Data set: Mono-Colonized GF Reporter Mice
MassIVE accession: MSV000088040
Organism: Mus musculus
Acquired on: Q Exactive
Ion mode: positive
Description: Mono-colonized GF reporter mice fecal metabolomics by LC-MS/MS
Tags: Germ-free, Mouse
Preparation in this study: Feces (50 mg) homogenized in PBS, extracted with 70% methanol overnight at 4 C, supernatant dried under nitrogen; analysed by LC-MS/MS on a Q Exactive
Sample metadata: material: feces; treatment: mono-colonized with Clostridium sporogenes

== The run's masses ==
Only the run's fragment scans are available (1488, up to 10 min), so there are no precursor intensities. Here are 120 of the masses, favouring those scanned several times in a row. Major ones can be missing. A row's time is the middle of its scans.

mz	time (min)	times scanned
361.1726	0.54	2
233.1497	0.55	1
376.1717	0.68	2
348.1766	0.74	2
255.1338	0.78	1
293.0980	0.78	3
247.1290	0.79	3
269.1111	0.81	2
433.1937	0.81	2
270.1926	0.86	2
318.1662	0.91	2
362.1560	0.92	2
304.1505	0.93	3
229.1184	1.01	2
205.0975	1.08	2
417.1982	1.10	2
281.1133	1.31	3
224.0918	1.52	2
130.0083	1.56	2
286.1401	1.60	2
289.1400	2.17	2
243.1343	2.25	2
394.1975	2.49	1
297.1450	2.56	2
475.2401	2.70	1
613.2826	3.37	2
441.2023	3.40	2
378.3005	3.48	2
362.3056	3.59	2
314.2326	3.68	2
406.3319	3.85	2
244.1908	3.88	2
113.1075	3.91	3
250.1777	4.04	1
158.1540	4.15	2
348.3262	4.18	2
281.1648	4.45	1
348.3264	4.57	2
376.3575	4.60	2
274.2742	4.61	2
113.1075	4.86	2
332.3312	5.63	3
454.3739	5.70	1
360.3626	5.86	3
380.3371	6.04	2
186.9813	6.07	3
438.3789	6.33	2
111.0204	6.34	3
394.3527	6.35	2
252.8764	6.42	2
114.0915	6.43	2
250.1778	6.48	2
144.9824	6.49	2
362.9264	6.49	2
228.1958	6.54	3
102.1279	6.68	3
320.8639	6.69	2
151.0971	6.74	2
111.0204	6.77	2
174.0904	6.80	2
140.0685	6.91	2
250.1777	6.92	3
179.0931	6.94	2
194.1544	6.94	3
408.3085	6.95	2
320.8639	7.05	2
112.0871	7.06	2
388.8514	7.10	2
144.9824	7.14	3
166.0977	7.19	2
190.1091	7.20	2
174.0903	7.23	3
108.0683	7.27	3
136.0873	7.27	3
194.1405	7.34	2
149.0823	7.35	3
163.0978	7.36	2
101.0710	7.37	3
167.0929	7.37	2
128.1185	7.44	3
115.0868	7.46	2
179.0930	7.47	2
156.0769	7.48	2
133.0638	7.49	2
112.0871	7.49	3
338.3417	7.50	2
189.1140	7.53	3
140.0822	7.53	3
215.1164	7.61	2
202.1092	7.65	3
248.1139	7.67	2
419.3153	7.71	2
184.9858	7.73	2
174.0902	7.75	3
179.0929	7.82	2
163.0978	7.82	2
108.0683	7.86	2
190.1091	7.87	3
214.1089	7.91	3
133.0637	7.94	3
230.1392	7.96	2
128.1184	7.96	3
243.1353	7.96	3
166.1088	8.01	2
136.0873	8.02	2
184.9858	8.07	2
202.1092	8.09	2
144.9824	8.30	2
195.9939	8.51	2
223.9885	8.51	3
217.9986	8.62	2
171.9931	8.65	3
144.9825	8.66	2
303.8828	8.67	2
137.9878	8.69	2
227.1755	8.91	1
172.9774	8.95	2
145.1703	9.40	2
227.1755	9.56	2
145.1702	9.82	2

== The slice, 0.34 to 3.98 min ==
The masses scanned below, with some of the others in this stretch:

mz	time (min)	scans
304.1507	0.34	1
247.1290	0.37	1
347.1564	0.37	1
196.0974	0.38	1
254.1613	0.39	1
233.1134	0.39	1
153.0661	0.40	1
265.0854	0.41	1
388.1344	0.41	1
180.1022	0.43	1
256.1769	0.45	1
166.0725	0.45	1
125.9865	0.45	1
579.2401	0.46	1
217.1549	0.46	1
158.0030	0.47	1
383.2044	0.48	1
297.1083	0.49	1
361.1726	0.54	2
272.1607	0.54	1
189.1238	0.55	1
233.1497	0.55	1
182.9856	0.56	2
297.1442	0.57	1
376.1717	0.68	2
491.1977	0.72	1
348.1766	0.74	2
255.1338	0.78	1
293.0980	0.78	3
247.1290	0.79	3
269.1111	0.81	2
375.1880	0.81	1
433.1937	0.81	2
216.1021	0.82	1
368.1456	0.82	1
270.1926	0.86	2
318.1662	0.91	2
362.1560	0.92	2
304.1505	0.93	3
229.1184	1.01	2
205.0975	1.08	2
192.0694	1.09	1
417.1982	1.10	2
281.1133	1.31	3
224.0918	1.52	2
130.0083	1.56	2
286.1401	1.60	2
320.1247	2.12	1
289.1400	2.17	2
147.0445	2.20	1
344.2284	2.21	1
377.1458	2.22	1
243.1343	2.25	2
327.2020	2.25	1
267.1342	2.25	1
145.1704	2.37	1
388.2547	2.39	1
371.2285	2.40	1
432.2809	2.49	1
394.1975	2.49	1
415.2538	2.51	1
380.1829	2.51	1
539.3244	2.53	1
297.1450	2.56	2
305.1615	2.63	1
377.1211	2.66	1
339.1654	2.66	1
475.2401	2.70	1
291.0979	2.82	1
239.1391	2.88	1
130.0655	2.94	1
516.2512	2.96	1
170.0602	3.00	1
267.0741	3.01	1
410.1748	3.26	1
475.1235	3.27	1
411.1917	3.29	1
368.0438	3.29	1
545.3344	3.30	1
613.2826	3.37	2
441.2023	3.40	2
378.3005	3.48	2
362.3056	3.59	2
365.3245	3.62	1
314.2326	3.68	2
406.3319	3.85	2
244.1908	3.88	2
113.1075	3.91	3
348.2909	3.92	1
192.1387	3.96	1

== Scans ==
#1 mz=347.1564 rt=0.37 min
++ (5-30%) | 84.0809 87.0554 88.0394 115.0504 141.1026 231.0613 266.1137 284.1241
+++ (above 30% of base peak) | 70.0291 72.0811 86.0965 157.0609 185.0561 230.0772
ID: Likely formula C13H22N4O7 ([M+H]+, ion C13H23N4O7+). Estimated probability 0.90.
Peaks: m/z 70.0291 C3H4NO+; m/z 72.0811 C4H10N+; m/z 84.0809 C5H10N+; m/z 86.0965 C5H12N+; m/z 87.0554 C3H7N2O+; m/z 88.0394 C3H6NO2+; m/z 115.0504 C4H7N2O2+; m/z 141.1026 C7H13N2O+; m/z 157.0609 C6H9N2O3+; m/z 185.0561 C7H9N2O4+; m/z 230.0772 C8H12N3O5+; m/z 231.0613 C8H11N2O6+; m/z 266.1137 C12H16N3O4+; m/z 284.1241 C12H18N3O5+ loss of CH5NO2
Ranked candidates for C13H22N4O7 [M+H]+: 7% Asp-Asn-Val, CC(C)C(NC(=O)C(CC(N)=O)NC(=O)C(N)CC(=O)O)C(=O)O; 6% Asn-Asp-Val, CC(C)C(NC(=O)C(CC(=O)O)NC(=O)C(N)CC(N)=O)C(=O)O; 87% none of these

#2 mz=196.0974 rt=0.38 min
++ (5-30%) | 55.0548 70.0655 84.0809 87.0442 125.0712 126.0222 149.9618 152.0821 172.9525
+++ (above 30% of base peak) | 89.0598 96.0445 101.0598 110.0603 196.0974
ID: Tentative composition C10H14NO3+. This scan alone may not settle the call. Estimated probability 0.87.
Peaks: m/z 55.0548 C4H7+; m/z 70.0655 C4H8N+; m/z 84.0809 C5H10N+; m/z 87.0442 C4H7O2+; m/z 89.0598 C4H9O2+; m/z 96.0445 C5H6NO+; m/z 101.0598 C5H9O2+ loss of C5H5NO; m/z 110.0603 C6H8NO+ loss of C4H6O2; m/z 196.0974 C10H14NO3+ (precursor)

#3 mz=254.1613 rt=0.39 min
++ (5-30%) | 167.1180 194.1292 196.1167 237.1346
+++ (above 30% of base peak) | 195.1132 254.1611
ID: Tentatively Verpacamide A, NC(N)=NCCCC1NC(=O)C2CCCN2C1=O or a related isomer (C11H19N5O2, [M+H]+). Estimated probability 0.60. Likely class: Carboxylic acids and derivatives.
Peaks: m/z 167.1180 C9H15N2O+ loss of C2H5N3O; m/z 194.1292 C10H16N3O+ loss of CH4N2O; m/z 195.1132 C10H15N2O2+ loss of CH5N3; m/z 237.1346 C11H17N4O2+ loss of NH3; m/z 254.1611 C11H20N5O2+ (precursor)

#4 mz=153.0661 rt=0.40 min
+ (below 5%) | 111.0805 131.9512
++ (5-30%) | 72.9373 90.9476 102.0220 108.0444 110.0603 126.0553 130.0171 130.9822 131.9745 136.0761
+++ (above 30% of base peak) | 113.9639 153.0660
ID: Likely formula C7H8N2O2 ([M+H]+, ion C7H9N2O2+).

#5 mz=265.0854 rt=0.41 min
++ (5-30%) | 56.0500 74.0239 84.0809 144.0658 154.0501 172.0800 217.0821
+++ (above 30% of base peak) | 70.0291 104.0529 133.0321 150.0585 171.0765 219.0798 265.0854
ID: [M+H]+ of C9H16N2O5S, probably CSCCC(NC(=O)CC(N)C(=O)O)C(=O)O. Estimated probability 0.79.
Peaks: m/z 56.0500 C3H6N+; m/z 70.0291 C3H4NO+; m/z 74.0239 C2H4NO2+; m/z 84.0809 C5H10N+; m/z 104.0529 C4H10NS+; m/z 133.0321 C5H9O2S+ (piece *C(CCSC)C(=O)O); m/z 144.0658 C6H10NO3+; m/z 150.0585 C5H12NO2S+ (piece *NC(CCSC)C(=O)O); m/z 154.0501 C7H8NO3+; m/z 171.0765 C7H11N2O3+ loss of C2H6O2S; m/z 217.0821 C8H13N2O5+ loss of CH4S; m/z 219.0798 C8H15N2O3S+ loss of CH2O2; m/z 265.0854 C9H17N2O5S+ (precursor)
Ranked candidates for C9H16N2O5S [M+H]+: 79% CSCCC(NC(=O)CC(N)C(=O)O)C(=O)O; 21% none of these

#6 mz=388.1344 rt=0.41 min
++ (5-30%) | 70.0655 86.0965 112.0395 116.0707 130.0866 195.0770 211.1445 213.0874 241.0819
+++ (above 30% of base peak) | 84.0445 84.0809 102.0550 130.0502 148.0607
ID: Tentative composition C15H22N3O9+. Estimated probability 0.69.
Peaks: m/z 70.0655 C4H8N+; m/z 84.0445 C4H6NO+; m/z 84.0809 C5H10N+; m/z 86.0965 C5H12N+; m/z 102.0550 C4H8NO2+; m/z 112.0395 C5H6NO2+; m/z 116.0707 C5H10NO2+; m/z 130.0502 C5H8NO3+; m/z 130.0866 C6H12NO2+; m/z 148.0607 C5H10NO4+; m/z 195.0770 C9H11N2O3+; m/z 211.1445 C11H19N2O2+; m/z 213.0874 C9H13N2O4+; m/z 241.0819 C10H13N2O5+
Ranked candidates for C15H21N3O9 [M+H]+: 11% O=C(O)CCC(NC(=O)C(CCC(=O)O)NC(=O)C1CCC(=O)N1)C(=O)O (in silico); 89% none of these

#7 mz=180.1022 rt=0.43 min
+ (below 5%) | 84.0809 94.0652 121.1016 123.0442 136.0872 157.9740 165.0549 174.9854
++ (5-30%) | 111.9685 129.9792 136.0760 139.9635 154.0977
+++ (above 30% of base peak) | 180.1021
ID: Ion formula C10H14NO2+; adduct and structure open. Possibly formed in the source.

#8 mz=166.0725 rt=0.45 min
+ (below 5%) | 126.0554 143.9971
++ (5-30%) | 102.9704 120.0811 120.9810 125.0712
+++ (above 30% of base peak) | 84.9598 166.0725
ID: Tentative composition C6H8N5O+. The call may need more than this one scan. Some main peaks are unassigned, so the spectrum may be mixed.

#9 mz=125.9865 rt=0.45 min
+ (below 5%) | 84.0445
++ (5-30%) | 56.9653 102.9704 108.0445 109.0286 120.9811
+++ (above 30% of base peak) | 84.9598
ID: Probably not a sample metabolite as such: calcium adduct ion, CaC3H4NO2+. Estimated probability 0.65.

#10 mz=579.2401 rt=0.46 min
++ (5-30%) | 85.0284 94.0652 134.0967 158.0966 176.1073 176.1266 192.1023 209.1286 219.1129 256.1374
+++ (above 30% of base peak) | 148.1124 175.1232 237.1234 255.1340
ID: Losses from the precursor: C12H20O10 to 255.1340. Low-mass fragments fit 158.0966 C11H12N+, 148.1124 C10H14N+, 134.0967 C9H12N+, 94.0652 C6H8N+, 85.0284 C4H5O2+. No formula scored well. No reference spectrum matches.

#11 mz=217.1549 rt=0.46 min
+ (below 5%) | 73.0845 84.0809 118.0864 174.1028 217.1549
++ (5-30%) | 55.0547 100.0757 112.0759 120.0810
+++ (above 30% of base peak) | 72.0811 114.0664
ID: Tentatively Valylvaline, CC(C)C(N)C(=O)NC(C(=O)O)C(C)C or a related isomer (C10H20N2O3, [M+H]+). Estimated probability 0.50. Likely class: Carboxylic acids and derivatives.
Peaks: m/z 55.0547 C4H7+; m/z 72.0811 C4H10N+; m/z 84.0809 C5H10N+; m/z 100.0757 C5H10NO+; m/z 112.0759 C6H10NO+; m/z 118.0864 C5H12NO2+ loss of C5H9NO; m/z 120.0810 C8H10N+; m/z 217.1549 C10H21N2O3+ (precursor)

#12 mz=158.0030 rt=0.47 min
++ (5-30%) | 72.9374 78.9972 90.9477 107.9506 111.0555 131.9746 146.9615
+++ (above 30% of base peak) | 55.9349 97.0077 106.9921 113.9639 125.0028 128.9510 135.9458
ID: Probably not a sample metabolite as such: iron adduct ion, FeC5H10O2+. This scan alone may not settle the call. Estimated probability 0.94.

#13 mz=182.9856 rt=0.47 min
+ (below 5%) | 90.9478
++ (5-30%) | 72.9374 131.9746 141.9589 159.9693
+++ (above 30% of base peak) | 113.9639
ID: Likely inorganic or metal-containing ion. Estimated probability 0.80.

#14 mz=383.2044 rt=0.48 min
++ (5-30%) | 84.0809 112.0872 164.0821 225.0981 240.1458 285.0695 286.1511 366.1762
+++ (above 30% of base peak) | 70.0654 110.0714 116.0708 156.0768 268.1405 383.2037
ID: Likely formula C16H26N6O5 ([M+H]+, ion C16H27N6O5+). Estimated probability 0.79.
Peaks: m/z 70.0654 C4H8N+; m/z 84.0809 C5H10N+; m/z 110.0714 C5H8N3+; m/z 112.0872 C5H10N3+; m/z 116.0708 C5H10NO2+; m/z 156.0768 C6H10N3O2+; m/z 164.0821 C8H10N3O+; m/z 225.0981 C9H13N4O3+; m/z 240.1458 C10H18N5O2+; m/z 268.1405 C11H18N5O3+; m/z 286.1511 C11H20N5O4+ loss of C5H7NO; m/z 366.1762 C16H24N5O5+ loss of NH3; m/z 383.2037 C16H27N6O5+ (precursor)
Ranked candidates for C16H26N6O5 [M+H]+: 15% N=C(N)NCCCC(NC(=O)C1CCC(=O)N1)C(=O)N1CCCC1C(=O)O (in silico); 85% none of these

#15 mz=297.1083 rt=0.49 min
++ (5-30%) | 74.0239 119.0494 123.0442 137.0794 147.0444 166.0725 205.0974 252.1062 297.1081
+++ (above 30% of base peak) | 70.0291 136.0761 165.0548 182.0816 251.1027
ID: [M+H]+ of C13H16N2O6; best candidate, uncertain: NC(CC(=O)NC(Cc1ccc(O)cc1)C(=O)O)C(=O)O. Estimated probability 0.62.
Peaks: m/z 70.0291 C3H4NO+; m/z 74.0239 C2H4NO2+; m/z 119.0494 C8H7O+; m/z 123.0442 C7H7O2+; m/z 136.0761 C8H10NO+; m/z 147.0444 C9H7O2+; m/z 165.0548 C9H9O3+; m/z 182.0816 C9H12NO3+; m/z 205.0974 C11H13N2O2+ loss of C2H4O4; m/z 251.1027 C12H15N2O4+ loss of CH2O2; m/z 297.1081 C13H17N2O6+ (precursor)
Ranked candidates for C13H16N2O6 [M+H]+: 62% NC(CC(=O)NC(Cc1ccc(O)cc1)C(=O)O)C(=O)O; 9% Aspartyltyrosine, NC(CC(=O)O)C(=O)NC(Cc1ccc(O)cc1)C(=O)O; 29% none of these

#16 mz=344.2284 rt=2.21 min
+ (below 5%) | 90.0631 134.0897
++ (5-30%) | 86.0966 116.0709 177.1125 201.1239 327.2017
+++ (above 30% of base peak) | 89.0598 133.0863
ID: Best structure, with high confidence: heptaethylene glycol, OCCOCCOCCOCCOCCOCCOCCO (C14H30O8, [M+NH4]+). Estimated probability 0.95.
Peaks: m/z 89.0598 C4H9O2+ (piece *CCOCCO); m/z 133.0863 C6H13O3+ (piece *CCOCCOCCO); m/z 177.1125 C8H17O4+ (piece *CCOCCOCCOCCO); m/z 327.2017 C14H31O8+ loss of NH3
Ranked candidates for C14H30O8 [M+NH4]+: 95% heptaethylene glycol, OCCOCCOCCOCCOCCOCCOCCO; 5% none of these

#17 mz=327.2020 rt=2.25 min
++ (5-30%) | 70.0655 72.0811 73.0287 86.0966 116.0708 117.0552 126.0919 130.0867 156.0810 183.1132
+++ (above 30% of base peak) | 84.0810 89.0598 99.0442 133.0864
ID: Elutes with scan 16, and together they fit one molecule, C14H30O8, as [M+NH4]+ there and [M+H]+ here. Going by this scan only: Low-mass fragments fit 133.0864 C6H13O3+, 130.0867 C6H12NO2+, 126.0919 C7H12NO+, 117.0552 C5H9O3+, 116.0708 C5H10NO2+, 99.0442 C5H7O2+, 89.0598 C4H9O2+, 86.0966 C5H12N+, 84.0810 C5H10N+, 73.0287 C3H5O2+, 72.0811 C4H10N+, 70.0655 C4H8N+. Often a marker: 133.0864 (polyethylene glycol unit), 89.0598 (polyethylene glycol unit), 84.0810 (lysine or pipecolate immonium); isomers are possible. No formula scored well. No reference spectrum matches.

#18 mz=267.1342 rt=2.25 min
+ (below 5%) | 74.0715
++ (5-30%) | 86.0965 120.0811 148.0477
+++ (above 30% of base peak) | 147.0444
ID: Tentative formulas, best first: C13H19N2O4+, score 0.87. If right, neutral C13H18N2O4, [M+H]+. Assuming C13H19N2O4+: fragments: 147.0444 C9H7O2+, 120.0811 C8H10N+, 86.0965 C5H12N+. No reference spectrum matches.

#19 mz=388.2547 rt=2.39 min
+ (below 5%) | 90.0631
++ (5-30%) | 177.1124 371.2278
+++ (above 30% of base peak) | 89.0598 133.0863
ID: [M+NH4]+ of C16H34O9, probably Octaethylene glycol, OCCOCCOCCOCCOCCOCCOCCOCCO. Estimated probability 0.90.
Peaks: m/z 89.0598 C4H9O2+ (piece *CCOCCO); m/z 133.0863 C6H13O3+ (piece *CCOCCOCCO); m/z 177.1124 C8H17O4+ (piece *CCOCCOCCOCCO); m/z 371.2278 C16H35O9+ loss of NH3
Ranked candidates for C16H34O9 [M+NH4]+: 90% Octaethylene glycol, OCCOCCOCCOCCOCCOCCOCCOCCO; 10% none of these

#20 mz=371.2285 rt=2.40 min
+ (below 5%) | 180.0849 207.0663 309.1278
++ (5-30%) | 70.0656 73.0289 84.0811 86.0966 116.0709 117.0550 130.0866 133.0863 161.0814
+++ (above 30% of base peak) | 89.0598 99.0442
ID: Appears at about the same time as scan 19, and together they fit one molecule, C16H34O9, as [M+NH4]+ there and [M+H]+ here. From this scan alone: Low-mass fragments fit 133.0863 C6H13O3+, 130.0866 C6H12NO2+, 117.0550 C5H9O3+, 116.0709 C5H10NO2+, 99.0442 C5H7O2+, 89.0598 C4H9O2+, 86.0966 C5H12N+, 84.0811 C5H10N+, 73.0289 C3H5O2+, 70.0656 C4H8N+. Often a marker: 133.0863 (polyethylene glycol unit), 89.0598 (polyethylene glycol unit), 86.0966 (leucine or isoleucine immonium); isomers are possible. No formula scored well. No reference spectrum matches.

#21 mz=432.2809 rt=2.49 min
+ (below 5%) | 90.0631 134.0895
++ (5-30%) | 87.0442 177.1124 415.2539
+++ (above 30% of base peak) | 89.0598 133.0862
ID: [M+NH4]+ of C18H38O10, probably Nonaethylene glycol, OCCOCCOCCOCCOCCOCCOCCOCCOCCO. Estimated probability 0.88.
Peaks: m/z 87.0442 C4H7O2+; m/z 89.0598 C4H9O2+ (piece *CCOCCO); m/z 133.0862 C6H13O3+ (piece *CCOCCOCCO); m/z 177.1124 C8H17O4+ (piece *CCOCCOCCOCCO); m/z 415.2539 C18H39O10+ loss of NH3
Ranked candidates for C18H38O10 [M+NH4]+: 88% Nonaethylene glycol, OCCOCCOCCOCCOCCOCCOCCOCCOCCO; 12% none of these

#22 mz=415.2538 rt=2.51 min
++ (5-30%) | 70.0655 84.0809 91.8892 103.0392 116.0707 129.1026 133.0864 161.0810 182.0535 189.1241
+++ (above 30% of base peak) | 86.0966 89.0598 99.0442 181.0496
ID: Elutes with scan 21, and the two masses fit one molecule, C18H38O10, as [M+NH4]+ there and [M+H]+ here. From this scan alone: Tentative composition C19H35N4O6+. This scan alone may not settle the call. Estimated probability 0.69.
Peaks: m/z 70.0655 C4H8N+; m/z 84.0809 C5H10N+; m/z 86.0966 C5H12N+; m/z 89.0598 C4H9O2+; m/z 99.0442 C5H7O2+; m/z 103.0392 C4H7O3+; m/z 116.0707 C5H10NO2+; m/z 129.1026 C6H13N2O+; m/z 133.0864 C6H13O3+; m/z 161.0810 C7H13O4+; m/z 181.0496 C9H9O4+; m/z 189.1241 C8H17N2O3+

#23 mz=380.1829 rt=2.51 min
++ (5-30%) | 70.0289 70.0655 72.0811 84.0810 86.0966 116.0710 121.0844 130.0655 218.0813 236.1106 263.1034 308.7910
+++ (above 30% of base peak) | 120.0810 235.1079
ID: Tentatively Asp-Phe-Val, CC(C)C(NC(=O)C(Cc1ccccc1)NC(=O)C(N)CC(=O)O)C(=O)O or a related isomer (C18H25N3O6, [M+H]+). Estimated probability 0.69.
Peaks: m/z 70.0289 C3H4NO+; m/z 70.0655 C4H8N+; m/z 72.0811 C4H10N+; m/z 84.0810 C5H10N+; m/z 86.0966 C5H12N+; m/z 116.0710 C5H10NO2+; m/z 120.0810 C8H10N+; m/z 130.0655 C9H8N+; m/z 218.0813 C12H12NO3+; m/z 235.1079 C12H15N2O3+; m/z 263.1034 C13H15N2O4+

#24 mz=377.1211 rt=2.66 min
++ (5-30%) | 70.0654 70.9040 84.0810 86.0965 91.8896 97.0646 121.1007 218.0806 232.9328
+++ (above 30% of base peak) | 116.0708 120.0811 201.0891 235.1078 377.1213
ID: Losses from the precursor: C6H8O6 to 201.0891. Low-mass fragments fit 121.1007 C9H13+, 120.0811 C8H10N+, 116.0708 C5H10NO2+, 86.0965 C5H12N+, 84.0810 C5H10N+, 70.0654 C4H8N+. Often a marker: 120.0811 (phenylalanine immonium), 70.0654 (proline immonium); isomers are possible. No formula scored well. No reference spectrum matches.

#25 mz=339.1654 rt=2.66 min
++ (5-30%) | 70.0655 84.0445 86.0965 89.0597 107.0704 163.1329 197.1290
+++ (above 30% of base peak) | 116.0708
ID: Low-mass fragments fit 163.1329 C8H19O3+, 116.0708 C5H10NO2+, 107.0704 C4H11O3+, 89.0597 C4H9O2+, 86.0965 C5H12N+, 84.0445 C4H6NO+, 70.0655 C4H8N+. Often a marker: 70.0655 (proline immonium); isomers are possible. No formula scored well. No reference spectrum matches.

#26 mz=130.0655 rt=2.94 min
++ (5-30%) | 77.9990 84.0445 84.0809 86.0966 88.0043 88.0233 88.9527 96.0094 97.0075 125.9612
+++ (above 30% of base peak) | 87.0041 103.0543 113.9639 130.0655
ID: Tentative composition C9H8N+. Possibly formed in the source. Some main peaks are unassigned, so the spectrum may be mixed.

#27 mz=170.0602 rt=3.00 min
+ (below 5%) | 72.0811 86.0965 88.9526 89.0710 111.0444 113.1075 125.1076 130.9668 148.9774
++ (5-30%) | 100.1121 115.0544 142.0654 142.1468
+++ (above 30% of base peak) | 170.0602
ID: Tentative composition C11H8NO+. This scan alone may not settle the call.

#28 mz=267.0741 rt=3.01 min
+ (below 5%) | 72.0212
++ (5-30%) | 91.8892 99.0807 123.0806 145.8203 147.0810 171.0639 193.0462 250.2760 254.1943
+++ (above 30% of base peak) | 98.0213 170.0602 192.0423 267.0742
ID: Likely formula C13H12N2O3 ([M+Na]+, ion C13H12N2NaO3+). Estimated probability 0.88.
Peaks: m/z 98.0213 C2H5NNaO2+; m/z 147.0810 C10H11O+; m/z 170.0602 C11H8NO+ loss of C2H4NNaO2; m/z 192.0423 C11H7NNaO+ loss of C2H5NO2; m/z 267.0742 C13H12N2NaO3+ (precursor)
Ranked candidates for C13H12N2O3 [M+Na]+: 18% Indolyl-3-acryloylglycine, O=C(O)CNC(=O)C=Cc1c[nH]c2ccccc12; 18% 2-[3-(1H-indol-2-yl)prop-2-enoylamino]acetic acid, O=C(O)CNC(=O)C=Cc1cc2ccccc2[nH]1; 64% none of these

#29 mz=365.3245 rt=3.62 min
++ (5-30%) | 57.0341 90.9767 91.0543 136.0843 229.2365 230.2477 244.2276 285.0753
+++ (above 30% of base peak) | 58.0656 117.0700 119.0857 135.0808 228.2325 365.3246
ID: Low-mass fragments fit 135.0808 C9H11O+, 119.0857 C9H11+, 117.0700 C9H9+, 91.0543 C7H7+, 58.0656 C3H8N+, 57.0341 C3H5O+. No formula scored well. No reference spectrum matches.

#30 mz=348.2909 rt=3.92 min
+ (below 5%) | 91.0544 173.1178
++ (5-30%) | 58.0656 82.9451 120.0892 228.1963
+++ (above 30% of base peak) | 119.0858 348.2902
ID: Tentative formulas, best first: C22H38NO2+, score 0.59. If right, neutral C22H37NO2, [M+H]+. Assuming C22H38NO2+: fragments: 228.1963 C13H26NO2+, 119.0858 C9H11+, 91.0544 C7H7+, 58.0656 C3H8N+. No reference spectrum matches.

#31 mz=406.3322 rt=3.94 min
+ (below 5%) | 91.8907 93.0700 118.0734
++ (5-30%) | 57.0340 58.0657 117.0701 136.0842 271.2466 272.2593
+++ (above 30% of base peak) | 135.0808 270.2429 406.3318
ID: Likely formula C25H44NO3 ([M]+, ion C25H44NO3+). Estimated probability 0.81.
Peaks: m/z 57.0340 C3H5O+; m/z 58.0657 C3H8N+; m/z 93.0700 C7H9+; m/z 117.0701 C9H9+; m/z 135.0808 C9H11O+; m/z 270.2429 C16H32NO2+; m/z 272.2593 C16H34NO2+; m/z 406.3318 C25H44NO3+ (precursor)
Ranked candidates for C25H44NO3 [M]+: 7% CC(O)c1ccc(C[N+](C)(C)CCCCCCCCCCCCCC(=O)O)cc1 (in silico); 4% CCCCCCCCCCCCOC(=O)C[N+](C)(C)C(C)C(O)c1ccccc1 (in silico); 89% none of these

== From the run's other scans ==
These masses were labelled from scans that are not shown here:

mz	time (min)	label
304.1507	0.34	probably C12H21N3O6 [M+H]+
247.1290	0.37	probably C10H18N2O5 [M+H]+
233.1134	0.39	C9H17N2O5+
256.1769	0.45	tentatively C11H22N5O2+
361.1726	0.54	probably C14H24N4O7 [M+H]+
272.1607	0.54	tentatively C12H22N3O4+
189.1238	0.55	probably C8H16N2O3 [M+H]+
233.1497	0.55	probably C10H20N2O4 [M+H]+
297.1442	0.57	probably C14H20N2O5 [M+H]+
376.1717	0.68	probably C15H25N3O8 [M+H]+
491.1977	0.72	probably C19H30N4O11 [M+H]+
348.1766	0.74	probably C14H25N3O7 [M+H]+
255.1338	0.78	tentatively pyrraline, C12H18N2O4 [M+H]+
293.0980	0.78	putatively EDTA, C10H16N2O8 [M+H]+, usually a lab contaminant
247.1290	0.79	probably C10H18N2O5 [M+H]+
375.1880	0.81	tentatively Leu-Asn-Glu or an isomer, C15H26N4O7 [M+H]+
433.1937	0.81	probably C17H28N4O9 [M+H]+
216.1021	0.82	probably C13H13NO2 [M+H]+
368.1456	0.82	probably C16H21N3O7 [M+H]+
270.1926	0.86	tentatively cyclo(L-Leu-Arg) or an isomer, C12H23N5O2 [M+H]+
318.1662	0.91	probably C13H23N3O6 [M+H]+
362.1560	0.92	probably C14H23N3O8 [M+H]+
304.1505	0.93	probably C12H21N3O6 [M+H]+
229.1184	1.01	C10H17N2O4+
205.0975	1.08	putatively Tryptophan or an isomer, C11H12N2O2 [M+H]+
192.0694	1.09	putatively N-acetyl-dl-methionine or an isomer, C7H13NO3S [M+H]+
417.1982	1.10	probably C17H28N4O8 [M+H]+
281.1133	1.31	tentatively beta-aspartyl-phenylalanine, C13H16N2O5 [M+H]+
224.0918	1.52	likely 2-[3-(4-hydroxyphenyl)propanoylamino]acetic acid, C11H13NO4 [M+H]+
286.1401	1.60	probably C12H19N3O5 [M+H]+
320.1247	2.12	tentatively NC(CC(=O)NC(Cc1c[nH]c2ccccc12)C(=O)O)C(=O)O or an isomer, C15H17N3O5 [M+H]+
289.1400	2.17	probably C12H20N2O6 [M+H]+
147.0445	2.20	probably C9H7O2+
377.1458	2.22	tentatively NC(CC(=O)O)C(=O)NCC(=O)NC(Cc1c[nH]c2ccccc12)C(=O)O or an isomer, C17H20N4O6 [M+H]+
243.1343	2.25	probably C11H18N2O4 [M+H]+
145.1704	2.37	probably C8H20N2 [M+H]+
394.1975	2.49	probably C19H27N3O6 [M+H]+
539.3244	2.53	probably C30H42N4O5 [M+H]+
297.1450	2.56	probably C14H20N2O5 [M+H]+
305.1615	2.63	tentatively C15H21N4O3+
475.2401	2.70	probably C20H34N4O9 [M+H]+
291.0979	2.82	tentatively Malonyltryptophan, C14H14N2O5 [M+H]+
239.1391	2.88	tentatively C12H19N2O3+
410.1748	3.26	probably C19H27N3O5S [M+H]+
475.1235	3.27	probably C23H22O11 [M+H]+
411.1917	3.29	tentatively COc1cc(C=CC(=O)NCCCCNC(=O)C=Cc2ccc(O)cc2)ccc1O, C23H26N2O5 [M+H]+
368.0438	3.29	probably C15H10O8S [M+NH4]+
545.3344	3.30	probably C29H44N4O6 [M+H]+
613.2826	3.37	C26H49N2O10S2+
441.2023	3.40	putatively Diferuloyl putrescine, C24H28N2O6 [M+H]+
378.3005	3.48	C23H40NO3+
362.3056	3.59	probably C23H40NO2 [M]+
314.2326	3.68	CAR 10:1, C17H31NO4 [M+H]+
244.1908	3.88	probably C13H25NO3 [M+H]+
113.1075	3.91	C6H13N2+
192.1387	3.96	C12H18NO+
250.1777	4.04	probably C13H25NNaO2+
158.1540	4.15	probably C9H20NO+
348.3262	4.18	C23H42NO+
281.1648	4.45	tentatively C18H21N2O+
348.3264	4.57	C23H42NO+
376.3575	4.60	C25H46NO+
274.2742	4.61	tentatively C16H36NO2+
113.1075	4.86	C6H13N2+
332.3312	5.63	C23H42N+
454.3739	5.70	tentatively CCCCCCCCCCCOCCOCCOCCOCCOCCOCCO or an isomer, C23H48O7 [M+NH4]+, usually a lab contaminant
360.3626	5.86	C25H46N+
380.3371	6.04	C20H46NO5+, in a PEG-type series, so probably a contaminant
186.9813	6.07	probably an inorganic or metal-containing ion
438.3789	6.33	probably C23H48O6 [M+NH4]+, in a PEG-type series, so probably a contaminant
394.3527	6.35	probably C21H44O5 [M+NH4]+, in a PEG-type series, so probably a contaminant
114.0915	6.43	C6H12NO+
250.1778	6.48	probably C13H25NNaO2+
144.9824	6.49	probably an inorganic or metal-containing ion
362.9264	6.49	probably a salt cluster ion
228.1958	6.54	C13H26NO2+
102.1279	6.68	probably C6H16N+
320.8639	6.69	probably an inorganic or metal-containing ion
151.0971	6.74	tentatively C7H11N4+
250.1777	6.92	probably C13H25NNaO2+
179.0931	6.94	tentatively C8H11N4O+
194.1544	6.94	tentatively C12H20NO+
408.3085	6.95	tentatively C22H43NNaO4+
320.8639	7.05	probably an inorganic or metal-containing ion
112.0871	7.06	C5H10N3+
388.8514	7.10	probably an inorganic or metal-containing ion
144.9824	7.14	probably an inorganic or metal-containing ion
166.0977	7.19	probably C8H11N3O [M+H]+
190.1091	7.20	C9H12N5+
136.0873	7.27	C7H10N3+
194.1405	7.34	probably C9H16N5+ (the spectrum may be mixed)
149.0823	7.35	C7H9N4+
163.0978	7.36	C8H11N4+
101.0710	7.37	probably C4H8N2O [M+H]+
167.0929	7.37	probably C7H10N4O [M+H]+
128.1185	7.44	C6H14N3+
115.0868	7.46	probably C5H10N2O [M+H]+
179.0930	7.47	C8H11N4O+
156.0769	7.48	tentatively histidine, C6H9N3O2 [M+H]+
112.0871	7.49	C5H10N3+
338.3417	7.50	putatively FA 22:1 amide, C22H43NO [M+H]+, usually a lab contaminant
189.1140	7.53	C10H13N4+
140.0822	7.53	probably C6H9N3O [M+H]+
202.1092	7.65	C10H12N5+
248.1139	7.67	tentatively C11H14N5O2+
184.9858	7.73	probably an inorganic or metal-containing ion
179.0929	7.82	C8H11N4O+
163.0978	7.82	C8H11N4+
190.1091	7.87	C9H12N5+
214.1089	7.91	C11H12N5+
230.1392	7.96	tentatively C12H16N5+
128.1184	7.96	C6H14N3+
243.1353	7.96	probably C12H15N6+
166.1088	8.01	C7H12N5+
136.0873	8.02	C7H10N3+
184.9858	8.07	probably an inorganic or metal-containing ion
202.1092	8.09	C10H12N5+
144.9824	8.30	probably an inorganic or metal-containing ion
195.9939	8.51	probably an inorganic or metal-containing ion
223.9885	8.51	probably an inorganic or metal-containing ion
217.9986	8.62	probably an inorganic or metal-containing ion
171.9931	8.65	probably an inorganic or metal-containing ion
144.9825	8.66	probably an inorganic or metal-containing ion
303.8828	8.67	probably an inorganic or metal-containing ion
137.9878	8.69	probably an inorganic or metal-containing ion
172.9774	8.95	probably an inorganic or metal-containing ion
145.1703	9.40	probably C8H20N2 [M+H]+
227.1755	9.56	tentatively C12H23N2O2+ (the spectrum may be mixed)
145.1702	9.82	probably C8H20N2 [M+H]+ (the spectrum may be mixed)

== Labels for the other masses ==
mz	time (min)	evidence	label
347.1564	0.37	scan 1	probably C13H22N4O7 [M+H]+
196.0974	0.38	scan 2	tentatively C10H14NO3+
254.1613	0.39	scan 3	tentatively Verpacamide A or an isomer, C11H19N5O2 [M+H]+
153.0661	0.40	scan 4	probably C7H8N2O2 [M+H]+
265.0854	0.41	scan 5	likely CSCCC(NC(=O)CC(N)C(=O)O)C(=O)O, C9H16N2O5S [M+H]+
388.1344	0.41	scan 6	tentatively C15H22N3O9+
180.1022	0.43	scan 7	probably C10H14NO2+
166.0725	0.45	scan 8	tentatively C6H8N5O+ (the spectrum may be mixed)
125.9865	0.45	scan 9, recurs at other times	probably a calcium adduct ion (perhaps background, or a peak's tail)
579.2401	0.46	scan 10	no label
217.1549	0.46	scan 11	tentatively Valylvaline or an isomer, C10H20N2O3 [M+H]+
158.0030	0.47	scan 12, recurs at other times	probably an iron adduct ion (perhaps background, or a peak's tail)
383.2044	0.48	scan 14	probably C16H26N6O5 [M+H]+
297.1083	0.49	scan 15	tentatively NC(CC(=O)NC(Cc1ccc(O)cc1)C(=O)O)C(=O)O, C13H16N2O6 [M+H]+
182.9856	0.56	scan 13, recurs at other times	probably an inorganic or metal-containing ion (perhaps background, or a peak's tail)
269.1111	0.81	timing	probably [M+Na]+ of the molecule that gives 247.1290 (C10H18N2O5)
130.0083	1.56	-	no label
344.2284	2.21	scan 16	heptaethylene glycol, C14H30O8 [M+NH4]+, usually a lab contaminant
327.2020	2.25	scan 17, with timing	probably [M+H]+ of the molecule that gives 344.2284 (heptaethylene glycol), usually a lab contaminant
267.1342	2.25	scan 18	no label
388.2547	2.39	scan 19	likely Octaethylene glycol, C16H34O9 [M+NH4]+, usually a lab contaminant
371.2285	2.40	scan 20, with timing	probably [M+H]+ of the molecule that gives 388.2547 (likely Octaethylene glycol), usually a lab contaminant
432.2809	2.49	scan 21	likely Nonaethylene glycol, C18H38O10 [M+NH4]+, usually a lab contaminant
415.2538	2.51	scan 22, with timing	tentatively C19H35N4O6+, though it may just be [M+H]+ of the molecule that gives 432.2809 (likely Nonaethylene glycol), usually a lab contaminant
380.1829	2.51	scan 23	tentatively Asp-Phe-Val or an isomer, C18H25N3O6 [M+H]+
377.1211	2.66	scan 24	no label
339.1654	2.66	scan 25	no label
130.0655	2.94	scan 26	tentatively C9H8N+ (the spectrum may be mixed)
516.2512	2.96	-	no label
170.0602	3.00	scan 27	tentatively C11H8NO+
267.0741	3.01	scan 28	probably C13H12N2O3 [M+Na]+
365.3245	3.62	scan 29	no label
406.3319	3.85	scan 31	probably C25H44NO3 [M]+
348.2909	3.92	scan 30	no label
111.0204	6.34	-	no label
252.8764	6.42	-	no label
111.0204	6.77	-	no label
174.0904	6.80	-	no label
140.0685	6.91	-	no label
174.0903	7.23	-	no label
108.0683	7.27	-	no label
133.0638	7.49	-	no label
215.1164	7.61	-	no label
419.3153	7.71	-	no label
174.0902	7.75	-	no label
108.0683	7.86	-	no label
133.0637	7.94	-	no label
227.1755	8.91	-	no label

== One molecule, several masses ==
- At 0.79 min, 2 masses probably come from one molecule, C10H18N2O5: 247.1290 [M+H]+ and 269.1111 [M+Na]+.
- At 2.21 min, 2 masses probably come from one molecule, heptaethylene glycol (C14H30O8), usually a lab contaminant: 344.2284 [M+NH4]+ and 327.2020 [M+H]+.
- At 2.39 min, 2 masses probably come from one molecule, likely Octaethylene glycol (C16H34O9), usually a lab contaminant: 388.2547 [M+NH4]+ and 371.2285 [M+H]+.